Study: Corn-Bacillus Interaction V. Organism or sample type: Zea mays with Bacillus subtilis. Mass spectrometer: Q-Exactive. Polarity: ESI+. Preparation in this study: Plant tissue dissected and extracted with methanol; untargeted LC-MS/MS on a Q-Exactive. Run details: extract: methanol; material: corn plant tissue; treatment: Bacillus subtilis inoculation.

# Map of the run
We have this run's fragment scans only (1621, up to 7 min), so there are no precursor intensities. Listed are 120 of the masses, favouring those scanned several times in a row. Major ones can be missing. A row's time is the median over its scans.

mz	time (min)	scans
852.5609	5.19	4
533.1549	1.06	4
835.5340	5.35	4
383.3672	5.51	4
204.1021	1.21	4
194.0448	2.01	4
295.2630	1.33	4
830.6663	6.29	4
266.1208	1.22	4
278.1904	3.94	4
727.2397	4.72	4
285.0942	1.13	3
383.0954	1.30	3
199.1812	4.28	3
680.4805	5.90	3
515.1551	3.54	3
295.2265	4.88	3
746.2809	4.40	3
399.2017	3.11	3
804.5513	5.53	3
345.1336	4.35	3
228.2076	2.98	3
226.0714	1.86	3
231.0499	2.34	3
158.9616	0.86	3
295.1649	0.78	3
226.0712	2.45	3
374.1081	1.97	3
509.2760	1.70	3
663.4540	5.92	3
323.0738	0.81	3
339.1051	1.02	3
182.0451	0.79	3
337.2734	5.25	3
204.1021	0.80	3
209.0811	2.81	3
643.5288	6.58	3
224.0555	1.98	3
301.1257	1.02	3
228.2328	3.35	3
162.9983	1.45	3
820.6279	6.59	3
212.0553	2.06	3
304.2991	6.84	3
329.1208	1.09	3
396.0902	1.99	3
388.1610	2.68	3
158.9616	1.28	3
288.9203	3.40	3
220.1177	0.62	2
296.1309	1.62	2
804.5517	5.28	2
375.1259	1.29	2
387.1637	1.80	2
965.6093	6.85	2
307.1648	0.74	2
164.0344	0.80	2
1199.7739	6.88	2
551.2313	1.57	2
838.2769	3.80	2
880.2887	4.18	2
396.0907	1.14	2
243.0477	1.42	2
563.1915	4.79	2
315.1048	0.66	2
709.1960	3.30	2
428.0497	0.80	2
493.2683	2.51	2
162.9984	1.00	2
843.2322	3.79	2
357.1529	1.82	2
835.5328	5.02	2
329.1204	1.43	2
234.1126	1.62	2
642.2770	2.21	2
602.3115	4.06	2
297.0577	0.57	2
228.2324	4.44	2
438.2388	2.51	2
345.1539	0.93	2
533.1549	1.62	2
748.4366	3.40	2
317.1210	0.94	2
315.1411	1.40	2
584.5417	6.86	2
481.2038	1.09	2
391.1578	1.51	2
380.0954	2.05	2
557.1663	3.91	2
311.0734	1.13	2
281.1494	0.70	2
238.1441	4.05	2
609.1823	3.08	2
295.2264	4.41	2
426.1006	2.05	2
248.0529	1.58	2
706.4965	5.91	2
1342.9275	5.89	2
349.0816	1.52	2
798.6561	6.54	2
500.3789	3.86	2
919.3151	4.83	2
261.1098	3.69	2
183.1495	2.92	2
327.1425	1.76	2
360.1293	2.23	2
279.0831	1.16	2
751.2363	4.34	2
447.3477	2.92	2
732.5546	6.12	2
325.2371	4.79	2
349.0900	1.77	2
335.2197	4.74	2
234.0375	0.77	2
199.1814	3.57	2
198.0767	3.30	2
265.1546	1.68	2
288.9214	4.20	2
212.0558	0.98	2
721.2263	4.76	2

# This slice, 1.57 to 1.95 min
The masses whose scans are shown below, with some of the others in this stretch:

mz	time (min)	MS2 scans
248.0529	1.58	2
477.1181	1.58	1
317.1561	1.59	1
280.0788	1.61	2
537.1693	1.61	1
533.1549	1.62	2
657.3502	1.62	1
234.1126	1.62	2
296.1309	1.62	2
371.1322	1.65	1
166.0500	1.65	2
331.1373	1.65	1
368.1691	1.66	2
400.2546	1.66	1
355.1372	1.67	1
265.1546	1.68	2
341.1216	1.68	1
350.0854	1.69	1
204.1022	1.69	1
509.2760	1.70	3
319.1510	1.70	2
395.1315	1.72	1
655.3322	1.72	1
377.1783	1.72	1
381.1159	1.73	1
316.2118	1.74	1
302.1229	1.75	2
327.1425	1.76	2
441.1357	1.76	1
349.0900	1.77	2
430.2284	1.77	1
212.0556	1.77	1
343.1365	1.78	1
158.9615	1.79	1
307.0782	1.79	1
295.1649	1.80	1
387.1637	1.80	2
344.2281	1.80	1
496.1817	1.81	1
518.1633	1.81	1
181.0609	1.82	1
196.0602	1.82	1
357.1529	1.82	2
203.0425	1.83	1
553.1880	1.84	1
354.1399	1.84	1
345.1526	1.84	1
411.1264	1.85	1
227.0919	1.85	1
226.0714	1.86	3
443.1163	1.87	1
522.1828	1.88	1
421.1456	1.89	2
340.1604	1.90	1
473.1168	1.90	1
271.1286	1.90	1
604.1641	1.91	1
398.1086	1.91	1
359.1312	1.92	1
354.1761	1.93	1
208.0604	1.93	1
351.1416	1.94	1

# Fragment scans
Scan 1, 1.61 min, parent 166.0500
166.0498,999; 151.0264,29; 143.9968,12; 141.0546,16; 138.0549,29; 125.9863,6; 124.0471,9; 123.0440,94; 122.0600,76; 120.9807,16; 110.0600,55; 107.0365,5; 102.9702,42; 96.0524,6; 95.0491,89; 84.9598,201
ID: The ion is C8H8NO3+. (p = 1.00).
Peak assignments:
  95.0491 C6H7O+ loss of C2HNO2
  110.0600 C6H8NO+ loss of C2O2
  122.0600 C7H8NO+ loss of CO2
  123.0440 C7H7O2+ loss of HNCO
  138.0549 C7H8NO2+ loss of CO
  151.0264 C7H5NO3+•
  166.0498 C8H8NO3+ (precursor)

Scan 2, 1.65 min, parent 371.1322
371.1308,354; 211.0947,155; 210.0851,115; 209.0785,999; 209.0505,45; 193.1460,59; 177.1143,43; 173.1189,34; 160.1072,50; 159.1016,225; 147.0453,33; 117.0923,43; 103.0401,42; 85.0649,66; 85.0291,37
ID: Tentative composition C15H24NaO9+. Another ion of the same compound would help confirm this. (p = 0.77).
Peak assignments:
  85.0649 C5H9O+
  159.1016 C8H15O3+
  209.0785 C9H14NaO4+ loss of C6H10O5
  211.0947 C9H16NaO4+ loss of C6H8O5
  371.1308 C15H24NaO9+ (precursor)

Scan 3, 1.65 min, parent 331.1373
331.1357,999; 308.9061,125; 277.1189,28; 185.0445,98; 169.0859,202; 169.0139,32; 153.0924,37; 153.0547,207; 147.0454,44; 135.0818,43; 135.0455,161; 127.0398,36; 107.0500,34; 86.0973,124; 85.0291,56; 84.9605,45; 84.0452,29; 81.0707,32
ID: By mass alone: 153.0547 C8H9O3+, 127.0398 C6H7O3+, 107.0500 C7H7O+, 86.0973 C5H12N+, 85.0291 C4H5O2+, 84.0452 C4H6NO+, 81.0707 C6H9+. Often a marker: 86.0973 (leucine or isoleucine immonium); isomers are possible. No confident formula. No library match.

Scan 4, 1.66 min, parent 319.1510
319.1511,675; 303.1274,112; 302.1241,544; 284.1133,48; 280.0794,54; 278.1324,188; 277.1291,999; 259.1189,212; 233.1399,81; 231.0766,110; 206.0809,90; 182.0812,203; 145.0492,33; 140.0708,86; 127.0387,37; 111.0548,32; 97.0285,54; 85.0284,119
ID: Tentative composition C14H19N6O3+. (p = 0.77).
Peak assignments:
  85.0284 C4H5O2+
  97.0285 C5H5O2+
  140.0708 C7H10NO2+ loss of C7H9N5O
  182.0812 C9H12NO3+ loss of C5H7N5
  206.0809 C11H12NO3+ loss of C3H7N5
  231.0766 C12H11N2O3+ loss of C2H8N4
  233.1399 C12H17N4O+ loss of C2H2N2O2
  259.1189 C13H15N4O2+ loss of CH4N2O
  277.1291 C13H17N4O3+ loss of CH2N2
  284.1133 C14H14N5O2+ loss of H2O + NH3
  302.1241 C14H16N5O3+ loss of NH3
  319.1511 C14H19N6O3+ (precursor)

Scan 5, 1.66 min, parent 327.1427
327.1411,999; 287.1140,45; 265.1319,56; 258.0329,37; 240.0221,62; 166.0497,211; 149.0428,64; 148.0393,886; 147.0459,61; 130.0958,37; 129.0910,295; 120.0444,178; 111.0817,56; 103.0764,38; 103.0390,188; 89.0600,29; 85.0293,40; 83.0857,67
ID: Tentative composition C14H24NaO7+. This spectrum alone may not be enough to confirm it.

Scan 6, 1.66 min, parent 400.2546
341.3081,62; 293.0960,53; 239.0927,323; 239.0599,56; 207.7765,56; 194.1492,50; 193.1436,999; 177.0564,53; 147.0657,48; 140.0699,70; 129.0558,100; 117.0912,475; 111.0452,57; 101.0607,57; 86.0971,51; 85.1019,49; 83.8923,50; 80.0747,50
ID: By mass alone: 117.0912 C6H13O2+, 86.0971 C5H12N+. No confident formula. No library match.

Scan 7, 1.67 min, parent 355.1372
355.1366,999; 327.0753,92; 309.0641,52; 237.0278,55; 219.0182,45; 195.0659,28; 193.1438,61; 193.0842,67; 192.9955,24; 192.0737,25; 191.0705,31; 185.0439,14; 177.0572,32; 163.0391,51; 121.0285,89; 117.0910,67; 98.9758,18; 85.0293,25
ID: Reads as calcium adduct ion (CaC15H27N2O3S+). (p = 0.52)

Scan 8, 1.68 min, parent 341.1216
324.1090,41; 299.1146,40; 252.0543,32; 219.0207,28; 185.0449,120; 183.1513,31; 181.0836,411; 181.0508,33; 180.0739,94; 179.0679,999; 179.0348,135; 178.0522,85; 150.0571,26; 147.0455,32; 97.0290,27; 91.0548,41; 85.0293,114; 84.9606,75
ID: Ion C14H22NaO8+, likely [M+Na]+ of C14H22O8; structure open. This scan alone may not settle the call. (p = 0.77).
Peak assignments:
  85.0293 C4H5O2+
  91.0548 C7H7+
  179.0348 C9H7O4+
  179.0679 C8H12NaO3+ loss of C6H10O5
  181.0836 C8H14NaO3+ loss of C6H8O5
  185.0449 C8H9O5+ loss of C6H13NaO3

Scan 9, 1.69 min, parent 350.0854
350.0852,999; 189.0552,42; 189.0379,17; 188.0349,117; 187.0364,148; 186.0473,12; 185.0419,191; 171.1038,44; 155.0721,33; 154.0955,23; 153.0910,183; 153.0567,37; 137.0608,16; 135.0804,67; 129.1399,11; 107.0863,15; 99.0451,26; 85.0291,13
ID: Ion C14H17NNaO8+, likely [M+Na]+ of C14H17NO8; structure open. This scan alone may not settle the call. (p = 0.85).
Peak assignments:
  85.0291 C4H5O2+
  107.0863 C8H11+
  135.0804 C9H11O+
  153.0567 C11H7N+•
  153.0910 C9H13O2+ loss of C5H4NNaO6
  155.0721 C11H9N+•
  171.1038 C12H13N+•
  185.0419 C6H10NaO5+ loss of C8H7NO3
  187.0364 C9H8NaO3+ loss of C5H9NO5
  188.0349 C10H6NO3+
  189.0552 C11H9O3+ loss of C3H8NNaO5
  350.0852 C14H17NNaO8+ (precursor)

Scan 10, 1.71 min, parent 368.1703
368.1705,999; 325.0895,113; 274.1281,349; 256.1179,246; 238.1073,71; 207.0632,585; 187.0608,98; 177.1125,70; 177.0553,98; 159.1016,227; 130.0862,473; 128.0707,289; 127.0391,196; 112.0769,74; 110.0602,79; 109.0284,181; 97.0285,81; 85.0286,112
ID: Tentative composition C18H26NO7+. This scan alone may not settle the call. (p = 0.66).
Peak assignments:
  85.0286 C4H5O2+
  97.0285 C5H5O2+
  109.0284 C6H5O2+
  110.0602 C6H8NO+
  127.0391 C6H7O3+
  128.0707 C6H10NO2+
  130.0862 C6H12NO2+
  159.1016 C8H15O3+
  177.0553 C10H9O3+ loss of C8H17NO4
  177.1125 C8H17O4+ loss of C10H9NO3
  187.0608 C8H11O5+ loss of C10H15NO2
  238.1073 C12H16NO4+ loss of C6H10O3
  256.1179 C12H18NO5+ loss of C6H8O2
  274.1281 C12H20NO6+ loss of C6H6O
  368.1705 C18H26NO7+ (precursor)

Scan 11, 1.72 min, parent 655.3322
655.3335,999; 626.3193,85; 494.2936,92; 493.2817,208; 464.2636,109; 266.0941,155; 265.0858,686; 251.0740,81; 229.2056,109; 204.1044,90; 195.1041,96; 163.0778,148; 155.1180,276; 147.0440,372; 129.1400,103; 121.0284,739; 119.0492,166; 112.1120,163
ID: Tentative composition C34H47N4O9+. This scan alone may not settle the call. (p = 0.73).
Peak assignments:
  112.1120 C7H14N+
  119.0492 C8H7O+
  121.0284 C7H5O2+
  147.0440 C9H7O2+
  155.1180 C8H15N2O+
  195.1041 C14H13N+•
  265.0858 C17H13O3+
  266.0941 C17H14O3+•
  464.2636 C25H38NO7+ loss of C9H9N3O2
  493.2817 C28H37N4O4+ loss of C6H10O5
  655.3335 C34H47N4O9+ (precursor)

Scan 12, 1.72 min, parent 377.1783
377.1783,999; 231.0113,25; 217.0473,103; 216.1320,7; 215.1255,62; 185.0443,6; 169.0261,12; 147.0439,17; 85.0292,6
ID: Ion C15H30NaO9+, likely [M+Na]+ of C15H30O9; structure open.

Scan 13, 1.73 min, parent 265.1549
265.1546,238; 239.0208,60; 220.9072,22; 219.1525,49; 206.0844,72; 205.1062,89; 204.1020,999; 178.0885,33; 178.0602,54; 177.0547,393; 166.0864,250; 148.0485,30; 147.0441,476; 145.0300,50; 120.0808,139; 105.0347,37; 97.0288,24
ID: Ion C14H21N2O3+, likely [M+H]+ of C14H20N2O3; structure open. (p = 0.85). Class: Carboxylic acids and derivatives.
Peak assignments:
  120.0808 C8H10N+ loss of C6H11NO3
  147.0441 C9H7O2+ loss of C5H14N2O
  166.0864 C9H12NO2+ loss of C5H9NO
  177.0547 C10H9O3+ loss of C4H12N2
  204.1020 C12H14NO2+ loss of C2H7NO
  265.1546 C14H21N2O3+ (precursor)

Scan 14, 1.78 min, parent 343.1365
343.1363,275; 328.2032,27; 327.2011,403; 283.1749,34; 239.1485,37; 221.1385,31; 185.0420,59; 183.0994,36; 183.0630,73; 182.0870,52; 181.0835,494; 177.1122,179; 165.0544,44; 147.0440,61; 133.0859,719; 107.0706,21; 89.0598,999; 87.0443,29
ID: Mass differences fit C6H10O5 to 181.0835. By mass alone: 89.0598 C4H9O2+. Often a marker: 89.0598 (polyethylene glycol unit); isomers are possible. Tentative formulas, best first: C14H24NaO8+ 0.30. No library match. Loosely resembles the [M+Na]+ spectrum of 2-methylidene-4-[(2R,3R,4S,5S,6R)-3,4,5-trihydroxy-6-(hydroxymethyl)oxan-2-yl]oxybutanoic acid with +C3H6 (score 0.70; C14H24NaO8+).

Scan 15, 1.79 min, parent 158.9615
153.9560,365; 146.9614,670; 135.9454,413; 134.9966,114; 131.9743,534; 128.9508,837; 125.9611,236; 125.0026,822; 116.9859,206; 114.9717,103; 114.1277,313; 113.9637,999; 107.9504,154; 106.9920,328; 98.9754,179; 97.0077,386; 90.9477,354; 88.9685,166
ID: Reads as salt cluster ion. (p = 0.80)

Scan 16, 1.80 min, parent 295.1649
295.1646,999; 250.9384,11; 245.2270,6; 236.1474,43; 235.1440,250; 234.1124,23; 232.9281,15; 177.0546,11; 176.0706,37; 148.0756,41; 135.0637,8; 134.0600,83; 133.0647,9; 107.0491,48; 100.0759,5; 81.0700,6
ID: Tentatively H-Tyr-Leu-OH, CC(C)CC(NC(=O)C(N)Cc1ccc(O)cc1)C(=O)O or a related isomer (C15H22N2O4, [M+H]+). This scan alone may not settle the call. (p = 0.62).
Peak assignments:
  107.0491 C7H7O+ loss of C8H16N2O3
  134.0600 C8H8NO+ loss of C7H15NO3
  148.0756 C9H10NO+ loss of C6H13NO3
  176.0706 C10H10NO2+ loss of C5H13NO2
  177.0546 C10H9O3+ loss of C5H14N2O
  234.1124 C13H16NO3+ loss of C2H7NO
  235.1440 C13H19N2O2+ loss of C2H4O2
  295.1646 C15H23N2O4+ (precursor)
Structure candidates for C15H22N2O4 [M+H]+, most likely first:
  H-Tyr-Leu-OH, CC(C)CC(NC(=O)C(N)Cc1ccc(O)cc1)C(=O)O 5%
  H-Tyr-Ile-OH, CCC(C)C(NC(=O)C(N)Cc1ccc(O)cc1)C(=O)O 5%
  CCCCC(NC(=O)C(N)Cc1ccc(O)cc1)C(=O)O 3%
  something else 87%

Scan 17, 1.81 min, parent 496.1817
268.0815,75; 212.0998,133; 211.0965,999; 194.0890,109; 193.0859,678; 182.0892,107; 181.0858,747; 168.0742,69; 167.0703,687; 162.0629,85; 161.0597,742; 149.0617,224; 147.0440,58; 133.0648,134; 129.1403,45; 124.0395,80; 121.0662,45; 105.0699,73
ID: Tentative composition C23H30NO11+. (p = 0.81).
Peak assignments:
  105.0699 C8H9+
  124.0395 C6H6NO2+
  133.0648 C9H9O+
  147.0440 C9H7O2+
  161.0597 C10H9O2+
  167.0703 C9H11O3+
  181.0858 C10H13O3+
  193.0859 C11H13O3+
  211.0965 C11H15O4+
  268.0815 C12H14NO6+

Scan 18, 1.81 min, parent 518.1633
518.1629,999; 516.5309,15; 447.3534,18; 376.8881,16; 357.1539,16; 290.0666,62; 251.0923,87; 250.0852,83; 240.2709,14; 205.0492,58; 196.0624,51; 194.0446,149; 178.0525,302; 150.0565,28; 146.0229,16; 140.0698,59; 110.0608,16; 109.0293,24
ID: Tentative composition C23H29NNaO11+. Another ion of the same compound would help confirm this. (p = 0.79).
Peak assignments:
  109.0293 C6H5O2+
  110.0608 C6H8NO+
  140.0698 C7H10NO2+
  194.0446 C9H8NO4+
  205.0492 C11H9O4+
  251.0923 C13H15O5+
  290.0666 C14H12NO6+
  518.1629 C23H29NNaO11+ (precursor)

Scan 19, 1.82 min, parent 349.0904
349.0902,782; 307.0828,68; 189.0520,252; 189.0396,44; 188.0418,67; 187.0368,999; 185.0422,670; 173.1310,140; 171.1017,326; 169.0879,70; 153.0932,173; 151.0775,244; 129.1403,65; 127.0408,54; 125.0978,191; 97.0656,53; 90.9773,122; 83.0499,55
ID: Ion C15H18NaO8+, likely [M+Na]+ of C15H18O8; structure open. This scan alone may not settle the call. (p = 0.72).
Peak assignments:
  83.0499 C5H7O+
  97.0656 C6H9O+
  171.1017 C9H15O3+ loss of C6H3NaO5
  185.0422 C6H10NaO5+ loss of C9H8O3
  187.0368 C9H8NaO3+ loss of C6H10O5
  189.0520 C9H10NaO3+ loss of C6H8O5
  307.0828 C15H15O7+
  349.0902 C15H18NaO8+ (precursor)

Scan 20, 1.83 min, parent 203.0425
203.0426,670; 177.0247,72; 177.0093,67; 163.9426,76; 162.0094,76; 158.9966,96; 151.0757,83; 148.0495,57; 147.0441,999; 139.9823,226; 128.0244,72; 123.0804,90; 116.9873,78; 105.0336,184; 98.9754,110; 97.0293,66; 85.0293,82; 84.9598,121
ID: The ion is C8H8N2NaO3+. Another ion of the same compound would help confirm this. Some main peaks are unassigned, so the spectrum may be mixed.

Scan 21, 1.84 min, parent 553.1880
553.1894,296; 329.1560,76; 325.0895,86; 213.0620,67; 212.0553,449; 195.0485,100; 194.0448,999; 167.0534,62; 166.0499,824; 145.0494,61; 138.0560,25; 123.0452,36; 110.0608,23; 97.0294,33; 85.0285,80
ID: Tentatively DIBOA dihexose, COc1ccc2c(c1)OC(OC1OC(CO)C(O)C(OC3OC(CO)C(O)C(O)C3O)C1O)C(=O)N2O or a related isomer (C21H29NO15, [M+NH4]+). (p = 0.53). Class: Benzoxazines.
Peak assignments:
  85.0285 C4H5O2+
  145.0494 C6H9O4+
  166.0499 C8H8NO3+
  194.0448 C9H8NO4+
  212.0553 C9H10NO5+
  325.0895 C10H17N2O10+
  329.1560 C11H25N2O9+
  553.1894 C21H33N2O15+ (precursor)
Structure candidates for C21H29NO15 [M+NH4]+, most likely first:
  DIBOA dihexose, COc1ccc2c(c1)OC(OC1OC(CO)C(O)C(OC3OC(CO)C(O)C(O)C3O)C1O)C(=O)N2O 26%
  COc1ccc2c(c1)OC(OC1OC(CO)C(O)C(O)C1O)C(=O)N2OC1OC(CO)C(O)C(O)C1O 13%
  COc1ccc2c(c1)OC(OC1OC(COC3OC(CO)C(O)C(O)C3O)C(O)C(O)C1O)C(=O)N2O (in silico) 5%
  COc1ccc2c(c1)OC(OC1OC(CO)C(OC3OC(CO)C(O)C(O)C3O)C(O)C1O)C(=O)N2O (in silico) 3%
  DIMBOA + O-Hex-Hex, COc1ccc2c(c1)OC(OC1OC(CO)C(O)C(O)C1OC1OC(CO)C(O)C(O)C1O)C(=O)N2O (in silico) 3%
  something else 50%

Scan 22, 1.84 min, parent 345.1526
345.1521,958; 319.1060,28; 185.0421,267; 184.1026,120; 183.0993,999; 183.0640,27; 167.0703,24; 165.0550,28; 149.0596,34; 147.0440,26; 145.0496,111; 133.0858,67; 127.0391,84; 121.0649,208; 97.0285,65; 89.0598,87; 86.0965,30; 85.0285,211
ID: Ion C14H26NaO8+, likely [M+Na]+ of C14H26O8; structure open. (p = 0.71).
Peak assignments:
  85.0285 C4H5O2+
  89.0598 C4H9O2+
  97.0285 C5H5O2+
  121.0649 C8H9O+
  127.0391 C6H7O3+
  133.0858 C6H13O3+
  145.0496 C6H9O4+
  183.0993 C8H16NaO3+ loss of C6H10O5
  185.0421 C6H10NaO5+ loss of C8H16O3
  345.1521 C14H26NaO8+ (precursor)

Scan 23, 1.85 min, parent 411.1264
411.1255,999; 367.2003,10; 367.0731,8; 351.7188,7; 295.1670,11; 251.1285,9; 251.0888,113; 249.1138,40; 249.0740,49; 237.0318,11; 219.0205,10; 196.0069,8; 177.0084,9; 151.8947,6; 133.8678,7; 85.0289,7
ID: Tentative composition C17H24NaO10+. This scan alone may not settle the call. (p = 0.76).
Peak assignments:
  85.0289 C4H5O2+
  249.0740 C11H14NaO5+ loss of C6H10O5
  251.0888 C11H16NaO5+ loss of C6H8O5
  251.1285 C14H19O4+ loss of C3H5NaO6
  411.1255 C17H24NaO10+ (precursor)

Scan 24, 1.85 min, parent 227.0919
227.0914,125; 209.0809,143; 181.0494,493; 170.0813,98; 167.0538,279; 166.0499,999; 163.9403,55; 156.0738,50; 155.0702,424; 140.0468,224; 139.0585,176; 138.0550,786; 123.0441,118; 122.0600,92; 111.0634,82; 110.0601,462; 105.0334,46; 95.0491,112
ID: Tentative composition C11H15O5+. Some main peaks are unassigned, so the spectrum may be mixed.

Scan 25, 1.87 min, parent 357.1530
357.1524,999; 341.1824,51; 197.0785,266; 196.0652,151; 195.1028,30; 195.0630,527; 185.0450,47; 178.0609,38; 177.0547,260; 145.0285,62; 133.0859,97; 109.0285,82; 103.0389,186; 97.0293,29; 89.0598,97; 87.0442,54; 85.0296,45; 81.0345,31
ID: By mass alone: 109.0285 C6H5O2+, 103.0389 C4H7O3+, 97.0293 C5H5O2+, 89.0598 C4H9O2+, 87.0442 C4H7O2+. Often a marker: 89.0598 (polyethylene glycol unit); isomers are possible. No confident formula. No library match.

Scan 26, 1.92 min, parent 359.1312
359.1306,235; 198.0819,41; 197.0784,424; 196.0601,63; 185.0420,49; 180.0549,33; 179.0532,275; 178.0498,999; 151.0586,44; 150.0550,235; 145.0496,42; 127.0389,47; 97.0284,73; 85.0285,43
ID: The ion is C14H24NaO9+. Another ion of the same compound would help confirm this. Some main peaks are unassigned, so the spectrum may be mixed.

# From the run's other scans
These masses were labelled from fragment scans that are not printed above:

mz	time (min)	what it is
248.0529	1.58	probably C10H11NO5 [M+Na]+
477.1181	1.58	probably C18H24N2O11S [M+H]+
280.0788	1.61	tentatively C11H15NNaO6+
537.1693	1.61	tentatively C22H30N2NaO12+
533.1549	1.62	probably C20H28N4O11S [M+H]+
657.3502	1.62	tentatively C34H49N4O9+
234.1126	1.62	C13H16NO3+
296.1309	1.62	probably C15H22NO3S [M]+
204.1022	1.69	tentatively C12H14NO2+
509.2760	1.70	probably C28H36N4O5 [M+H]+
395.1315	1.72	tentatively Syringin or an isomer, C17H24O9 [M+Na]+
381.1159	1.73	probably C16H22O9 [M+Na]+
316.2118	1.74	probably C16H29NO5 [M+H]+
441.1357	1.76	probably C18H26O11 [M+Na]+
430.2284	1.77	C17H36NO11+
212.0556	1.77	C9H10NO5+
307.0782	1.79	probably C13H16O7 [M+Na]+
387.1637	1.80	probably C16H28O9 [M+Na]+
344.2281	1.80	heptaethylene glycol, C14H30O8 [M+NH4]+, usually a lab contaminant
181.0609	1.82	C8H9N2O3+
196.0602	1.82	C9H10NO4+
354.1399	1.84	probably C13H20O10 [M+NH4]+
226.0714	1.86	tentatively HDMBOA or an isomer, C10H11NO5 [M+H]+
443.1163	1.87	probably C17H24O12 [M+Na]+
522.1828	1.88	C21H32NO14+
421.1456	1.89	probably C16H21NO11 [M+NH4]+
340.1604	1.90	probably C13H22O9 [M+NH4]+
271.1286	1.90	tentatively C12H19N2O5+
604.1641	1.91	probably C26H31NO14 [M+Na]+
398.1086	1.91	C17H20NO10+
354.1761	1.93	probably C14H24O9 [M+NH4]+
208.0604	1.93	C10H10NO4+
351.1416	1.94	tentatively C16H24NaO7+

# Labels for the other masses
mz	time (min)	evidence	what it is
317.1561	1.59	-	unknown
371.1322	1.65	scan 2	tentatively C15H24NaO9+
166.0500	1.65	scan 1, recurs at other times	C8H8NO3+ (perhaps background, or a peak's tail)
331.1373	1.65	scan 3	unknown
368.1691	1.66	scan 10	tentatively C18H26NO7+
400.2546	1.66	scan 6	unknown
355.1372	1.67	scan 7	probably a calcium adduct ion
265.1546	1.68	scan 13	probably C14H20N2O3 [M+H]+
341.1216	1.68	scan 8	probably C14H22O8 [M+Na]+
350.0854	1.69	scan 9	probably C14H17NO8 [M+Na]+
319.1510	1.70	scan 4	tentatively C14H19N6O3+
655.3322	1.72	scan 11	tentatively C34H47N4O9+
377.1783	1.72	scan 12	probably C15H30O9 [M+Na]+
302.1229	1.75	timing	probably [M+NH4]+ of the molecule that gives 307.0782 (C13H16O7)
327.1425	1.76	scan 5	tentatively C14H24NaO7+
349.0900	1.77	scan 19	probably C15H18O8 [M+Na]+
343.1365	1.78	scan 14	unknown
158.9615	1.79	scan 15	probably a salt cluster ion
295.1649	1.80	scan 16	tentatively H-Tyr-Leu-OH or an isomer, C15H22N2O4 [M+H]+
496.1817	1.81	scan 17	tentatively C23H30NO11+
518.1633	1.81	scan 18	tentatively C23H29NNaO11+
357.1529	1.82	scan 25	unknown
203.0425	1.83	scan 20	probably C8H8N2NaO3+ (the spectrum may be mixed)
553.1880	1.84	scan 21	tentatively DIBOA dihexose or an isomer, C21H29NO15 [M+NH4]+
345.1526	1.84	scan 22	probably C14H26O8 [M+Na]+
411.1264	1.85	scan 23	tentatively C17H24NaO10+
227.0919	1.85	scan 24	tentatively C11H15O5+ (the spectrum may be mixed)
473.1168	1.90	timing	probably [2M+Na]+ of the molecule that gives 226.0714 (tentatively HDMBOA or an isomer)
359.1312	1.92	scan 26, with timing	probably [M+Na]+ of the molecule that gives 354.1761 (C14H24O9)

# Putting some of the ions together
- At 1.79 min, 2 masses probably come from one molecule, C13H16O7: 307.0782 [M+Na]+ and 302.1229 [M+NH4]+.
- At 1.86 min, 2 masses probably come from one molecule, tentatively HDMBOA or an isomer (C10H11NO5): 226.0714 [M+H]+ and 473.1168 [2M+Na]+.
- At 1.93 min, 2 masses probably come from one molecule, C14H24O9: 354.1761 [M+NH4]+ and 359.1312 [M+Na]+.